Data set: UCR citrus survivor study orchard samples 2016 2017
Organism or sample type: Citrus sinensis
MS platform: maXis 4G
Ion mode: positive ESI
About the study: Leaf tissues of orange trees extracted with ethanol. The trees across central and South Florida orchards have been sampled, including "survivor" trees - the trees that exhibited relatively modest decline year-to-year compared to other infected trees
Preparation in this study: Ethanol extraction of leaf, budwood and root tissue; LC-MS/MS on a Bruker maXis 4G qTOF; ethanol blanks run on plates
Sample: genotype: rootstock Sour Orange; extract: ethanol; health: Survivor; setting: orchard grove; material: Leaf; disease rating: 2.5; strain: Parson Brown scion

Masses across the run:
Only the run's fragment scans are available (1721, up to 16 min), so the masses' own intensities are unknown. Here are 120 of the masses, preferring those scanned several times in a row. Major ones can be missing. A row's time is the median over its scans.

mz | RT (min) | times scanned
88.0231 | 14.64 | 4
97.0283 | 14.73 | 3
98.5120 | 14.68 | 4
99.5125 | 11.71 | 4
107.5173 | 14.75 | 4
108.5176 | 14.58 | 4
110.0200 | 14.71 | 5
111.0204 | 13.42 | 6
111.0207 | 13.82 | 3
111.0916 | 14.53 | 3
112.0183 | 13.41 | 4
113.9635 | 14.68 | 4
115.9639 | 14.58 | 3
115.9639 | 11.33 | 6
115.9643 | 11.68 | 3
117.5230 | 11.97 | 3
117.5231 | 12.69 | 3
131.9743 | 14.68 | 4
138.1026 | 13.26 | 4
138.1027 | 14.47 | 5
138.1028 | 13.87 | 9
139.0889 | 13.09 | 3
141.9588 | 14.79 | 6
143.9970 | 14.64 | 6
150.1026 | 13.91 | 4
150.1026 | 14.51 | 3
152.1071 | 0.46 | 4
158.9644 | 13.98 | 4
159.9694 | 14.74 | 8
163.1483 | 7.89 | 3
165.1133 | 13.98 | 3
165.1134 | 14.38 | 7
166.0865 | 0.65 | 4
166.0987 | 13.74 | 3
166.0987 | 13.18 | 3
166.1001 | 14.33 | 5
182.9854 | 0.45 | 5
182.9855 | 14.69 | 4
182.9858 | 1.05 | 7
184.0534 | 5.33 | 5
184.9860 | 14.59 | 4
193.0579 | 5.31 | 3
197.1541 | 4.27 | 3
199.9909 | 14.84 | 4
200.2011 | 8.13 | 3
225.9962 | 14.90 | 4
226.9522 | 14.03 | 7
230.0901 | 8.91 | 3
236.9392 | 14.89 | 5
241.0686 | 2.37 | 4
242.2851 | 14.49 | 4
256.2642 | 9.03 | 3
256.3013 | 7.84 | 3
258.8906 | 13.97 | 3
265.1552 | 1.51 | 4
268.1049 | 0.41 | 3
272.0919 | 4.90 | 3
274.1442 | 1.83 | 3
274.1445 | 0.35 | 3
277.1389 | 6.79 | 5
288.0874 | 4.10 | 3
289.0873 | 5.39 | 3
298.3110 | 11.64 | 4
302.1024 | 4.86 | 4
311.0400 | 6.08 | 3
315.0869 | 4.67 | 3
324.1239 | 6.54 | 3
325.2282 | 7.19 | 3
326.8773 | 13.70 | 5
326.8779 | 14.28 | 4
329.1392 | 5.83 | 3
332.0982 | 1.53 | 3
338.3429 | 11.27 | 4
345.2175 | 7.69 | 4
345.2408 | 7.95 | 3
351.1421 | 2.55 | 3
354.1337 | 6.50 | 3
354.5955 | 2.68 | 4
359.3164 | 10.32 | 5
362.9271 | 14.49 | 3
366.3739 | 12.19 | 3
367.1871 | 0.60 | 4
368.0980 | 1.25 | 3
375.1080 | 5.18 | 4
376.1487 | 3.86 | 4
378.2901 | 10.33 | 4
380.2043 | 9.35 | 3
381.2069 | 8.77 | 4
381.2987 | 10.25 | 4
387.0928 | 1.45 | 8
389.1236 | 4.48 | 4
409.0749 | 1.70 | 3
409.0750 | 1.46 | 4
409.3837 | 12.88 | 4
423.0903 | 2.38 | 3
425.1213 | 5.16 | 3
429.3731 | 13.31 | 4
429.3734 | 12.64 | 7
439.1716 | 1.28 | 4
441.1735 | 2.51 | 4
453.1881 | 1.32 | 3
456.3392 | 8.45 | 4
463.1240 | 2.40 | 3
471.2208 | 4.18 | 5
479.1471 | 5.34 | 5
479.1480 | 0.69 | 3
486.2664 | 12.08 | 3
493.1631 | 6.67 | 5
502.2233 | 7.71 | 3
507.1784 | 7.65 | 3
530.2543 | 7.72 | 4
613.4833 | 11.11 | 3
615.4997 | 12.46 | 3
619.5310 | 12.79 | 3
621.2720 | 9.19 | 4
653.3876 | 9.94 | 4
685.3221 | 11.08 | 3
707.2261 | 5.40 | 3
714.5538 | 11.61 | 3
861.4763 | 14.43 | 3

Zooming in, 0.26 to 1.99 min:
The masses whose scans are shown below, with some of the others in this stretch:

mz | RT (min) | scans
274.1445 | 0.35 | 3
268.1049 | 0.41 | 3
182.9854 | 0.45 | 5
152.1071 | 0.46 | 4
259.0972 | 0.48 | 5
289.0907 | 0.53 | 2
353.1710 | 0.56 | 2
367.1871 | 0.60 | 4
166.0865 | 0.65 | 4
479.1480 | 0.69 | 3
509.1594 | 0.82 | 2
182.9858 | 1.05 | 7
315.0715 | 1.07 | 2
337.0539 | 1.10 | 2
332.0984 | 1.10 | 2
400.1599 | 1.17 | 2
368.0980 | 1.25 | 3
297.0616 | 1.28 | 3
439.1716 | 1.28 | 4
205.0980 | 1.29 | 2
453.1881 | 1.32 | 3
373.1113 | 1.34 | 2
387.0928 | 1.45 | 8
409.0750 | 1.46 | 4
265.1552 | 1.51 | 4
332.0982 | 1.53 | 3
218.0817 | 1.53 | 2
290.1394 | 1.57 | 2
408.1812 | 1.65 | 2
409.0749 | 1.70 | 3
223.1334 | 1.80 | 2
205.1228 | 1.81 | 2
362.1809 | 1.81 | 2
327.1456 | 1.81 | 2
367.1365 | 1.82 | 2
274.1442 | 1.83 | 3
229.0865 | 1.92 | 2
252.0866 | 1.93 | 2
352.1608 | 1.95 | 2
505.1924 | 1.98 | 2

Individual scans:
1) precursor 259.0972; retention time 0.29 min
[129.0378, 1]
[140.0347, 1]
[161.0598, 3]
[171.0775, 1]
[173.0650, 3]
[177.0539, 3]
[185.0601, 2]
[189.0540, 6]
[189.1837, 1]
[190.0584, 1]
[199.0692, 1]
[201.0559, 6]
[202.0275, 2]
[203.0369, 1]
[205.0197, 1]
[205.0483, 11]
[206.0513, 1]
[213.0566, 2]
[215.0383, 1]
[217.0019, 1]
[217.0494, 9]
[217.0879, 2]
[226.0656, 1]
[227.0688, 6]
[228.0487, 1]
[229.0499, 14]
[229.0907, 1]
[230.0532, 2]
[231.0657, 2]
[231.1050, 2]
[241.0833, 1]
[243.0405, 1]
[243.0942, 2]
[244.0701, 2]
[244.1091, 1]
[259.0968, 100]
Ion C15H15O4+, likely [M+H]+ of C15H14O4; structure open. Estimated probability 0.71.
Fragment ions:
  259.0968: C15H15O4+ (precursor)
  231.0657: C13H11O4+
  229.0499: C13H9O4+
  227.0688: C14H11O3+
  217.0494: C12H9O4+
  205.0483: C11H9O4+
  201.0559: C12H9O3+
  189.0540: C11H9O3+
  185.0601: C12H9O2+
  177.0539: C10H9O3+
  161.0598: C10H9O2+

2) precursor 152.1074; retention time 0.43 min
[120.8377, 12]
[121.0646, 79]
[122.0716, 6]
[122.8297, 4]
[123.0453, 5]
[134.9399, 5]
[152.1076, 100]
Composition C9H14NO+; not identified further. Estimated probability 1.00.
Fragment ions:
  152.1076: C9H14NO+ (precursor)
  121.0646: C8H9O+

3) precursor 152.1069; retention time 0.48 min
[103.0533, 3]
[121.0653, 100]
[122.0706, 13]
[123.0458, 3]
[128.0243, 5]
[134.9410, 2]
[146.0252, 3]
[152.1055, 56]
Composition C9H14NO+; not identified further. Estimated probability 1.00.
Fragment ions:
  152.1055: C9H14NO+ (precursor)
  121.0653: C8H9O+

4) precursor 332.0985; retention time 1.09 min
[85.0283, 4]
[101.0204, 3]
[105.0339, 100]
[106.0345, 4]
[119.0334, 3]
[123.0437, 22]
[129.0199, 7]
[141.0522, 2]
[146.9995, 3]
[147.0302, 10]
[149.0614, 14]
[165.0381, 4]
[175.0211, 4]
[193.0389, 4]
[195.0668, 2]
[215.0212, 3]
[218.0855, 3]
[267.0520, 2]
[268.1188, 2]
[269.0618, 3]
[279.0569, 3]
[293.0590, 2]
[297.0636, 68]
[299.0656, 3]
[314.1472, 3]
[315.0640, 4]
Ion C13H18NO9+, likely [M+NH4]+ of C13H14O9; structure open. Estimated probability 0.97.
Candidates for C13H14O9 [M+NH4]+, with the chance of each:
  2-benzoyloxy-3,4,5-trihydroxyhexanedioic acid, O=C(OC(C(=O)O)C(O)C(O)C(O)C(=O)O)c1ccccc1 (50%)
  O=C(OC(C(O)C(=O)O)C(O)C(O)C(=O)O)c1ccccc1 (in silico) (4%)
  something else (46%)
Fragment ions:
  165.0381: C5H9O6+
  123.0437: C7H7O2+
  105.0339: C7H5O+

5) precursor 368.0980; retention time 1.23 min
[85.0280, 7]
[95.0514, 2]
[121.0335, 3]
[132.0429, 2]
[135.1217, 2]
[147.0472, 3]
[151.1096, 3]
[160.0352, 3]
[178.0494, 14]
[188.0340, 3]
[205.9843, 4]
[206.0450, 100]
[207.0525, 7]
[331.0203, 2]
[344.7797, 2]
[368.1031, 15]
Ion C16H18NO9+, likely [M+H]+ of C16H17NO9; structure open. Estimated probability 0.94.
Candidates for C16H17NO9 [M+H]+, with the chance of each:
  Xanthurenate-8-O-glucoside, O=C(O)c1cc(O)c2cccc(OC3OC(CO)C(O)C(O)C3O)c2n1 (16%)
  something else (84%)
Fragment ions:
  206.0450: C10H8NO4+
  178.0494: C9H8NO3+
  85.0280: C4H5O2+

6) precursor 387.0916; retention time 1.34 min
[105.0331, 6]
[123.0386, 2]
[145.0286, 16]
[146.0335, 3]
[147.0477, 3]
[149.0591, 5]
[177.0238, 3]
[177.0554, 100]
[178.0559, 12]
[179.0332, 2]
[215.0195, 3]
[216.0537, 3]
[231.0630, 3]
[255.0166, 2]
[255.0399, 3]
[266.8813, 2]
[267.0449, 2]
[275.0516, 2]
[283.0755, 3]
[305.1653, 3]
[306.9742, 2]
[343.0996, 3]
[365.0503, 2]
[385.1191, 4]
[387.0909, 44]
Ion C16H19O11+, likely [M+H]+ of C16H18O11; structure open. Estimated probability 0.93.
Fragment ions:
  387.0909: C16H19O11+ (precursor)
  177.0554: C10H9O3+
  149.0591: C9H9O2+
  145.0286: C9H5O2+
  105.0331: C7H5O+

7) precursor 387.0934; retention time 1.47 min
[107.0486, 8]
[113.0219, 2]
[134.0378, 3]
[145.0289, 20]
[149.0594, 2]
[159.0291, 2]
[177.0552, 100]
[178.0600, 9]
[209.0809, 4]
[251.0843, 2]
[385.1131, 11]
Ion C16H19O11+, likely [M+H]+ of C16H18O11; structure open. Estimated probability 0.95.
Fragment ions:
  209.0809: C11H13O4+
  177.0552: C10H9O3+
  145.0289: C9H5O2+
  107.0486: C7H7O+

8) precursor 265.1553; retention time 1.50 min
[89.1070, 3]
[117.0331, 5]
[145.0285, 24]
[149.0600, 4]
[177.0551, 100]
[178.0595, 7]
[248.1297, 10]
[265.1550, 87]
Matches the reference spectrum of Feruloylputrescine. Formula C14H20N2O3, ion [M+H]+, structure COc1cc(C=CC(=O)NCCCCN)ccc1O.
Fragment ions:
  265.1550: C14H21N2O3+ (precursor)
  248.1297: C14H18NO3+
  177.0551: C10H9O3+ feruloyl acylium
  149.0600: C9H9O2+ (piece *C=Cc1ccc(O)c(OC)c1)
  145.0285: C9H5O2+
  117.0331: C8H5O+
  89.1070: C4H13N2+ (piece *NCCCCN)

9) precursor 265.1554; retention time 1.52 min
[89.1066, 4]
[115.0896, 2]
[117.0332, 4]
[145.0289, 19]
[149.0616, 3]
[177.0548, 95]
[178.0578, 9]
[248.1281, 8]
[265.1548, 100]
[M+H]+ of Feruloylputrescine (C14H20N2O3); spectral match. COc1cc(C=CC(=O)NCCCCN)ccc1O.
Fragment ions:
  265.1548: C14H21N2O3+ (precursor)
  248.1281: C14H18NO3+
  177.0548: C10H9O3+ feruloyl acylium
  145.0289: C9H5O2+
  117.0332: C8H5O+
  89.1066: C4H13N2+ (piece *NCCCCN)

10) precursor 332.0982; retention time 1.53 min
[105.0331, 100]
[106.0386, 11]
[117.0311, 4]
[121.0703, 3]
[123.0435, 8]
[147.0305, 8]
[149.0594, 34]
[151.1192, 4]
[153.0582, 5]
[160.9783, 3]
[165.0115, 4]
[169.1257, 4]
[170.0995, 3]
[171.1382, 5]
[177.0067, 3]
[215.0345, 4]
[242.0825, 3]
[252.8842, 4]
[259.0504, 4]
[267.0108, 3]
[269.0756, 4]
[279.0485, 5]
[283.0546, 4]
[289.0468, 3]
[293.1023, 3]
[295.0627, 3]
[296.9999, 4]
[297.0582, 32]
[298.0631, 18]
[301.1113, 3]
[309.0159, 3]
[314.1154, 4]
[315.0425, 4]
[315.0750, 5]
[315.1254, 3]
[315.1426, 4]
Ion C13H18NO9+, likely [M+NH4]+ of C13H14O9; structure open. Estimated probability 0.93.
Candidates for C13H14O9 [M+NH4]+, with the chance of each:
  2-benzoyloxy-3,4,5-trihydroxyhexanedioic acid, O=C(OC(C(=O)O)C(O)C(O)C(O)C(=O)O)c1ccccc1 (50%)
  O=C(OC(C(O)C(=O)O)C(O)C(O)C(=O)O)c1ccccc1 (in silico) (4%)
  something else (46%)
Fragment ions:
  297.0582: C13H13O8+
  279.0485: C13H11O7+
  149.0594: C9H9O2+
  123.0435: C7H7O2+
  105.0331: C7H5O+

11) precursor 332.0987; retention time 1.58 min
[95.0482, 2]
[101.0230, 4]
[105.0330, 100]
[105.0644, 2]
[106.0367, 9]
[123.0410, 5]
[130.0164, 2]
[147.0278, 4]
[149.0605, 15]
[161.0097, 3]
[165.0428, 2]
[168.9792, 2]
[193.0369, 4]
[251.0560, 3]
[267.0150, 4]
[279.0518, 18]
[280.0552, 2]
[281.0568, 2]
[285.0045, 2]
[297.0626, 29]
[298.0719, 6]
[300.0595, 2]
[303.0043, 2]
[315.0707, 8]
Ion C13H18NO9+, likely [M+NH4]+ of C13H14O9; structure open. Estimated probability 0.96.
Candidates for C13H14O9 [M+NH4]+, with the chance of each:
  2-benzoyloxy-3,4,5-trihydroxyhexanedioic acid, O=C(OC(C(=O)O)C(O)C(O)C(O)C(=O)O)c1ccccc1 (50%)
  O=C(OC(C(O)C(=O)O)C(O)C(O)C(=O)O)c1ccccc1 (in silico) (4%)
  something else (46%)
Fragment ions:
  315.0707: C13H15O9+
  297.0626: C13H13O8+
  279.0518: C13H11O7+
  149.0605: C9H9O2+
  147.0278: C5H7O5+
  105.0330: C7H5O+

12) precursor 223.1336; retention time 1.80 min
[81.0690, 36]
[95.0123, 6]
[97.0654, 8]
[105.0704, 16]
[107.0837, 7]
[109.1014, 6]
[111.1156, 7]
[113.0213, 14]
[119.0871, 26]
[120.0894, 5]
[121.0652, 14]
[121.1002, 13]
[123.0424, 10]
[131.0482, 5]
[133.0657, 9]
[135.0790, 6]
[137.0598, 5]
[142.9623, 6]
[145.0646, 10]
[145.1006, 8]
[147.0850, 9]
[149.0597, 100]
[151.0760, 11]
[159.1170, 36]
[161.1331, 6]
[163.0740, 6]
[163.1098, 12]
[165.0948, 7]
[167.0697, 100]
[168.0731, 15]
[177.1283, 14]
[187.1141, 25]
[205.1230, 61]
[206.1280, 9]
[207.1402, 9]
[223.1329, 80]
Composition C13H19O3+; not identified further. Estimated probability 1.00.
Fragment ions:
  223.1329: C13H19O3+ (precursor)
  205.1230: C13H17O2+
  177.1283: C12H17O+
  167.0697: C9H11O3+
  163.0740: C10H11O2+
  161.1331: C12H17+
  159.1170: C12H15+
  151.0760: C9H11O2+
  149.0597: C9H9O2+
  145.1006: C11H13+
  145.0646: C10H9O+
  137.0598: C8H9O2+
  135.0790: C9H11O+
  133.0657: C9H9O+
  121.1002: C9H13+
  121.0652: C8H9O+
  111.1156: C8H15+
  109.1014: C8H13+
  105.0704: C8H9+
  97.0654: C6H9O+
  95.0123: C5H3O2+
  81.0690: C6H9+

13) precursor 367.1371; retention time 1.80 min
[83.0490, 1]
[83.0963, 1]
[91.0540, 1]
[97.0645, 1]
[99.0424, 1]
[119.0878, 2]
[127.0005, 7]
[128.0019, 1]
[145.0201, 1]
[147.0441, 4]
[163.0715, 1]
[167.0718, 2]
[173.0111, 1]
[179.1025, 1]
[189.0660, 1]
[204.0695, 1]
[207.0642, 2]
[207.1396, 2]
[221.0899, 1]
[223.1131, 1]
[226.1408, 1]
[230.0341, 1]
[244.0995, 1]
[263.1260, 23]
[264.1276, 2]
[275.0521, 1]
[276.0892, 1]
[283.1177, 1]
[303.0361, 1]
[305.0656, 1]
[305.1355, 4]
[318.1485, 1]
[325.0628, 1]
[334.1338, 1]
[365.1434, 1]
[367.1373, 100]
Ion C16H24NaO8+, likely [M+Na]+ of C16H24O8; structure open. Estimated probability 0.92.
Fragment ions:
  367.1373: C16H24NaO8+ (precursor)
  305.1355: C15H22NaO5+
  179.1025: C9H16NaO2+
  147.0441: C9H7O2+
  127.0005: C3H4NaO4+

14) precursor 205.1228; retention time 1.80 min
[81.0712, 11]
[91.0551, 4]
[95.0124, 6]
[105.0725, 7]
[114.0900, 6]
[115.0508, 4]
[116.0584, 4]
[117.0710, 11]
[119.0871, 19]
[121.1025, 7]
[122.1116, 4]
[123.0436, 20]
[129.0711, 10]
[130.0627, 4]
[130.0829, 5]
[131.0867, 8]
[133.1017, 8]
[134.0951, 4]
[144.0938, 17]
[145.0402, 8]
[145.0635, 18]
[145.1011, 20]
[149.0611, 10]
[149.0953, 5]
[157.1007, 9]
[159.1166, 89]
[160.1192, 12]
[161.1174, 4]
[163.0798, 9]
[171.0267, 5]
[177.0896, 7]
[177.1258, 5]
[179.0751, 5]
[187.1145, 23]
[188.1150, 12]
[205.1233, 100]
Composition C13H17O2+; not identified further. Estimated probability 1.00.
Fragment ions:
  205.1233: C13H17O2+ (precursor)
  177.1258: C12H17O+
  177.0896: C11H13O2+
  159.1166: C12H15+
  157.1007: C12H13+
  149.0953: C10H13O+
  145.1011: C11H13+
  145.0635: C10H9O+
  133.1017: C10H13+
  131.0867: C10H11+
  129.0711: C10H9+
  123.0436: C7H7O2+
  117.0710: C9H9+
  95.0124: C5H3O2+
  91.0551: C7H7+
  81.0712: C6H9+

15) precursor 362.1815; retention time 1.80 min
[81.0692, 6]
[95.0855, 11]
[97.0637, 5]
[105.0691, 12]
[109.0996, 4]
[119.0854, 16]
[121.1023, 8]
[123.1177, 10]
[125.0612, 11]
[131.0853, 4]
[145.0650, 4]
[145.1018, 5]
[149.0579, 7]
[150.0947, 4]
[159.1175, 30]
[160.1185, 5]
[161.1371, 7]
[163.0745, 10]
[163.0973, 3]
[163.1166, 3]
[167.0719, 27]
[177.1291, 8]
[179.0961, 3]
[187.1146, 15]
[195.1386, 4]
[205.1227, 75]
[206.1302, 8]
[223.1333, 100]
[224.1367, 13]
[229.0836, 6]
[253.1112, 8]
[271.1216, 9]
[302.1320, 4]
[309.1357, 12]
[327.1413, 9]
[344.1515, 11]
Comes out with scan 13, and the two masses fit one molecule, C16H24O8, as [M+Na]+ there and [M+NH4]+ here. That would make the ion C16H28NO8+.
Fragment ions:
  327.1413: C16H23O7+
  229.0836: C14H13O3+
  223.1333: C13H19O3+
  205.1227: C13H17O2+
  163.0745: C10H11O2+
  159.1175: C12H15+
  145.1018: C11H13+
  123.1177: C9H15+
  121.1023: C9H13+
  119.0854: C9H11+
  105.0691: C8H9+
  97.0637: C6H9O+
  95.0855: C7H11+
  81.0692: C6H9+

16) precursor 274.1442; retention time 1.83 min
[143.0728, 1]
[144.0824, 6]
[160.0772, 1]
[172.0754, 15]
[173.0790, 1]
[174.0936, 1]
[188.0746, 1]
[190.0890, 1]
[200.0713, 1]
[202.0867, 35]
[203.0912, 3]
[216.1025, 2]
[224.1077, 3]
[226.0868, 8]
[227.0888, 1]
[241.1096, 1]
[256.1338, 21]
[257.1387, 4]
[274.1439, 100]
Ion C16H20NO3+, likely [M+H]+ of C16H19NO3; structure open. Estimated probability 0.93.
Candidates, with the chance of each:
  COc1c(CC2OC2(C)C)c(=O)n(C)c2ccccc12 as [M+H]+ (14%)
  Edulinine, COc1c(CC(O)C(C)(C)O)c(=O)n(C)c2ccccc12 as [M+H-H2O]+ (11%)
  Orijanone, COc1c(CC(=O)C(C)C)c(=O)n(C)c2ccccc12 as [M+H]+ (11%)
  COc1c2c(nc3c(C)cccc13)OC(C(C)(C)O)C2 as [M+H]+ (in silico) (6%)
  something else (58%)
Fragment ions:
  274.1439: C16H20NO3+ (precursor)
  256.1338: C16H18NO2+
  226.0868: C14H12NO2+
  224.1077: C15H14NO+
  216.1025: C13H14NO2+
  202.0867: C12H12NO2+
  172.0754: C11H10NO+

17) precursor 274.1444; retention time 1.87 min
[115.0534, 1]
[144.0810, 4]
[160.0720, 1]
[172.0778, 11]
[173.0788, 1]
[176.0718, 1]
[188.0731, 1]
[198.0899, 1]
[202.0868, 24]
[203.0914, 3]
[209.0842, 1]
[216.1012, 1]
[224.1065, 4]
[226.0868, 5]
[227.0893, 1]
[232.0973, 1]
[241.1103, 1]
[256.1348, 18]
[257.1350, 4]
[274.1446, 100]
Ion C16H20NO3+, likely [M+H]+ of C16H19NO3; structure open. Estimated probability 0.93. Likely class: Quinolines and derivatives.
Candidates, with the chance of each:
  COc1c(CC2OC2(C)C)c(=O)n(C)c2ccccc12 as [M+H]+ (14%)
  Edulinine, COc1c(CC(O)C(C)(C)O)c(=O)n(C)c2ccccc12 as [M+H-H2O]+ (11%)
  Orijanone, COc1c(CC(=O)C(C)C)c(=O)n(C)c2ccccc12 as [M+H]+ (11%)
  COc1c2c(nc3c(C)cccc13)OC(C(C)(C)O)C2 as [M+H]+ (in silico) (6%)
  something else (58%)
Fragment ions:
  274.1446: C16H20NO3+ (precursor)
  256.1348: C16H18NO2+
  226.0868: C14H12NO2+
  224.1065: C15H14NO+
  216.1012: C13H14NO2+
  202.0868: C12H12NO2+
  176.0718: C10H10NO2+
  144.0810: C10H10N+

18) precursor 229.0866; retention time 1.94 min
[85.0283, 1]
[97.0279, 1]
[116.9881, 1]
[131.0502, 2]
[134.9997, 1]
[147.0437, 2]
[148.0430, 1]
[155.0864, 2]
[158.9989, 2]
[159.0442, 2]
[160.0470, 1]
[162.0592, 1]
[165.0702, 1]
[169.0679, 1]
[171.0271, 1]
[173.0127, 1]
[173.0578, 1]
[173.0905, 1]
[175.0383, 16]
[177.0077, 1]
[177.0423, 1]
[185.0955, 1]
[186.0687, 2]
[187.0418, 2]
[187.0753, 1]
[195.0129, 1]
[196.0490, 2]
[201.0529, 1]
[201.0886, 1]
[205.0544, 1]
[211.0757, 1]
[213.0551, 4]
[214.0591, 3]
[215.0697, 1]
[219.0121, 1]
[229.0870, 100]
Ion C14H13O3+, likely [M+H]+ of C14H12O3; structure open. Estimated probability 0.94.
Fragment ions:
  229.0870: C14H13O3+ (precursor)
  215.0697: C13H11O3+
  213.0551: C13H9O3+
  211.0757: C14H11O2+
  201.0529: C12H9O3+
  187.0753: C12H11O2+
  185.0955: C13H13O+
  175.0383: C10H7O3+
  165.0702: C13H9+
  159.0442: C10H7O2+
  155.0864: C12H11+
  147.0437: C9H7O2+
  131.0502: C9H7O+
  97.0279: C5H5O2+
  85.0283: C4H5O2+

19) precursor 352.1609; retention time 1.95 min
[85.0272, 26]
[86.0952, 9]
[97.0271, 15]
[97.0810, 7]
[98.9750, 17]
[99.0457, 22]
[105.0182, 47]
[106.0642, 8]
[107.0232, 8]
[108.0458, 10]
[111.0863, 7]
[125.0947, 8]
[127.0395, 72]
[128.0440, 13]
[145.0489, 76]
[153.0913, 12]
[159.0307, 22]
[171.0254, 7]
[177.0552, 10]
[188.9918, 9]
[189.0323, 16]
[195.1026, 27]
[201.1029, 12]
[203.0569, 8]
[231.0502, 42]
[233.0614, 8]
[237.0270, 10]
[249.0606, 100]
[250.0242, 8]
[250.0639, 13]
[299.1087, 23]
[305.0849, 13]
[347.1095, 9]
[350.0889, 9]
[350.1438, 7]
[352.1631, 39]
Composition C14H26NO9+; not identified further. Estimated probability 0.99.
Fragment ions:
  352.1631: C14H26NO9+ (precursor)
  249.0606: C9H13O8+
  195.1026: C11H15O3+
  177.0552: C10H9O3+
  153.0913: C9H13O2+
  145.0489: C6H9O4+
  127.0395: C6H7O3+
  125.0947: C8H13O+
  105.0182: C3H5O4+
  97.0271: C5H5O2+
  85.0272: C4H5O2+

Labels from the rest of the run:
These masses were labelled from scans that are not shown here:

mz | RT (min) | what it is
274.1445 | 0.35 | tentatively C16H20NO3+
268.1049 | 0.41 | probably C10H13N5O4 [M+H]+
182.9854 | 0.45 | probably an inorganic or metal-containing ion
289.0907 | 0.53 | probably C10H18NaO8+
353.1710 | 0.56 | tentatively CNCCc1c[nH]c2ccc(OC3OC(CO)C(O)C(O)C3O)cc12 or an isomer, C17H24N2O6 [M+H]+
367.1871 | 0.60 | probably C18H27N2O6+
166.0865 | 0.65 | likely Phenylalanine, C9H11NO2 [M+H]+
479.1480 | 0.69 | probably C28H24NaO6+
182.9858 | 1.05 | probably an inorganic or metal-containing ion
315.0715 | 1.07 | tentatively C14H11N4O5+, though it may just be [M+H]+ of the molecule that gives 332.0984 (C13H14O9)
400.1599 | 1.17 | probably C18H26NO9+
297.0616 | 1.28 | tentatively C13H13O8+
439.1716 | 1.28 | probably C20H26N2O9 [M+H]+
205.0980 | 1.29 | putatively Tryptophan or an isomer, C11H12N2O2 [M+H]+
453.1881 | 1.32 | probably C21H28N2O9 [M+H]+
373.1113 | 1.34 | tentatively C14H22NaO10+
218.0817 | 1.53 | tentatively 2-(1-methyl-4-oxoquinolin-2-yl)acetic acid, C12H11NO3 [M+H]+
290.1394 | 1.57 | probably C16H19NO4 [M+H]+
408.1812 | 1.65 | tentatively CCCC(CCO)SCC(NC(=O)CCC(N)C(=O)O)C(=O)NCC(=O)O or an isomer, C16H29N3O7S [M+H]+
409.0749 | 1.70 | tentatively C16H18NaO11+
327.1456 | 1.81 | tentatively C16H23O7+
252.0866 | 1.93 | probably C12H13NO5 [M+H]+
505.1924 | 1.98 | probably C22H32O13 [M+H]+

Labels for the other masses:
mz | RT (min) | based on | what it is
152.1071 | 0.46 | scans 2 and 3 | C9H14NO+
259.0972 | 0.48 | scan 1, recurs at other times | probably C15H14O4 [M+H]+ (perhaps background, or a peak's tail)
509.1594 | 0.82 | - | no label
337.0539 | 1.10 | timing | probably [M+Na]+ of the molecule that gives 332.0984 (C13H14O9)
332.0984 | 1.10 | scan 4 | probably C13H14O9 [M+NH4]+
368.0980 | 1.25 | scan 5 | probably C16H17NO9 [M+H]+
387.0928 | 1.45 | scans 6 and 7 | probably C16H18O11 [M+H]+
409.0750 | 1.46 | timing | probably [M+Na]+ of the molecule that gives 387.0928 (C16H18O11)
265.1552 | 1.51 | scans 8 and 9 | putatively Feruloylputrescine, C14H20N2O3 [M+H]+
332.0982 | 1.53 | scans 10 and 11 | probably C13H14O9 [M+NH4]+
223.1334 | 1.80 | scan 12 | C13H19O3+
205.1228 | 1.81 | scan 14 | C13H17O2+
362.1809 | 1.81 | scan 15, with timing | probably [M+NH4]+ of the molecule that gives 367.1365 (C16H24O8)
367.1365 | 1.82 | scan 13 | probably C16H24O8 [M+Na]+
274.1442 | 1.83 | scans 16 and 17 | probably C16H19NO3 [M+H]+
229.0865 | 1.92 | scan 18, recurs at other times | probably C14H12O3 [M+H]+ (perhaps background, or a peak's tail)
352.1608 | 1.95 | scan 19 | C14H26NO9+

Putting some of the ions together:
- At 1.10 min, 2 masses probably come from one molecule, C13H14O9: 332.0984 [M+NH4]+ and 337.0539 [M+Na]+.
- At 1.45 min, 2 masses probably come from one molecule, C16H18O11: 387.0928 [M+H]+ and 409.0750 [M+Na]+.
- At 1.82 min, 2 masses probably come from one molecule, C16H24O8: 367.1365 [M+Na]+ and 362.1809 [M+NH4]+.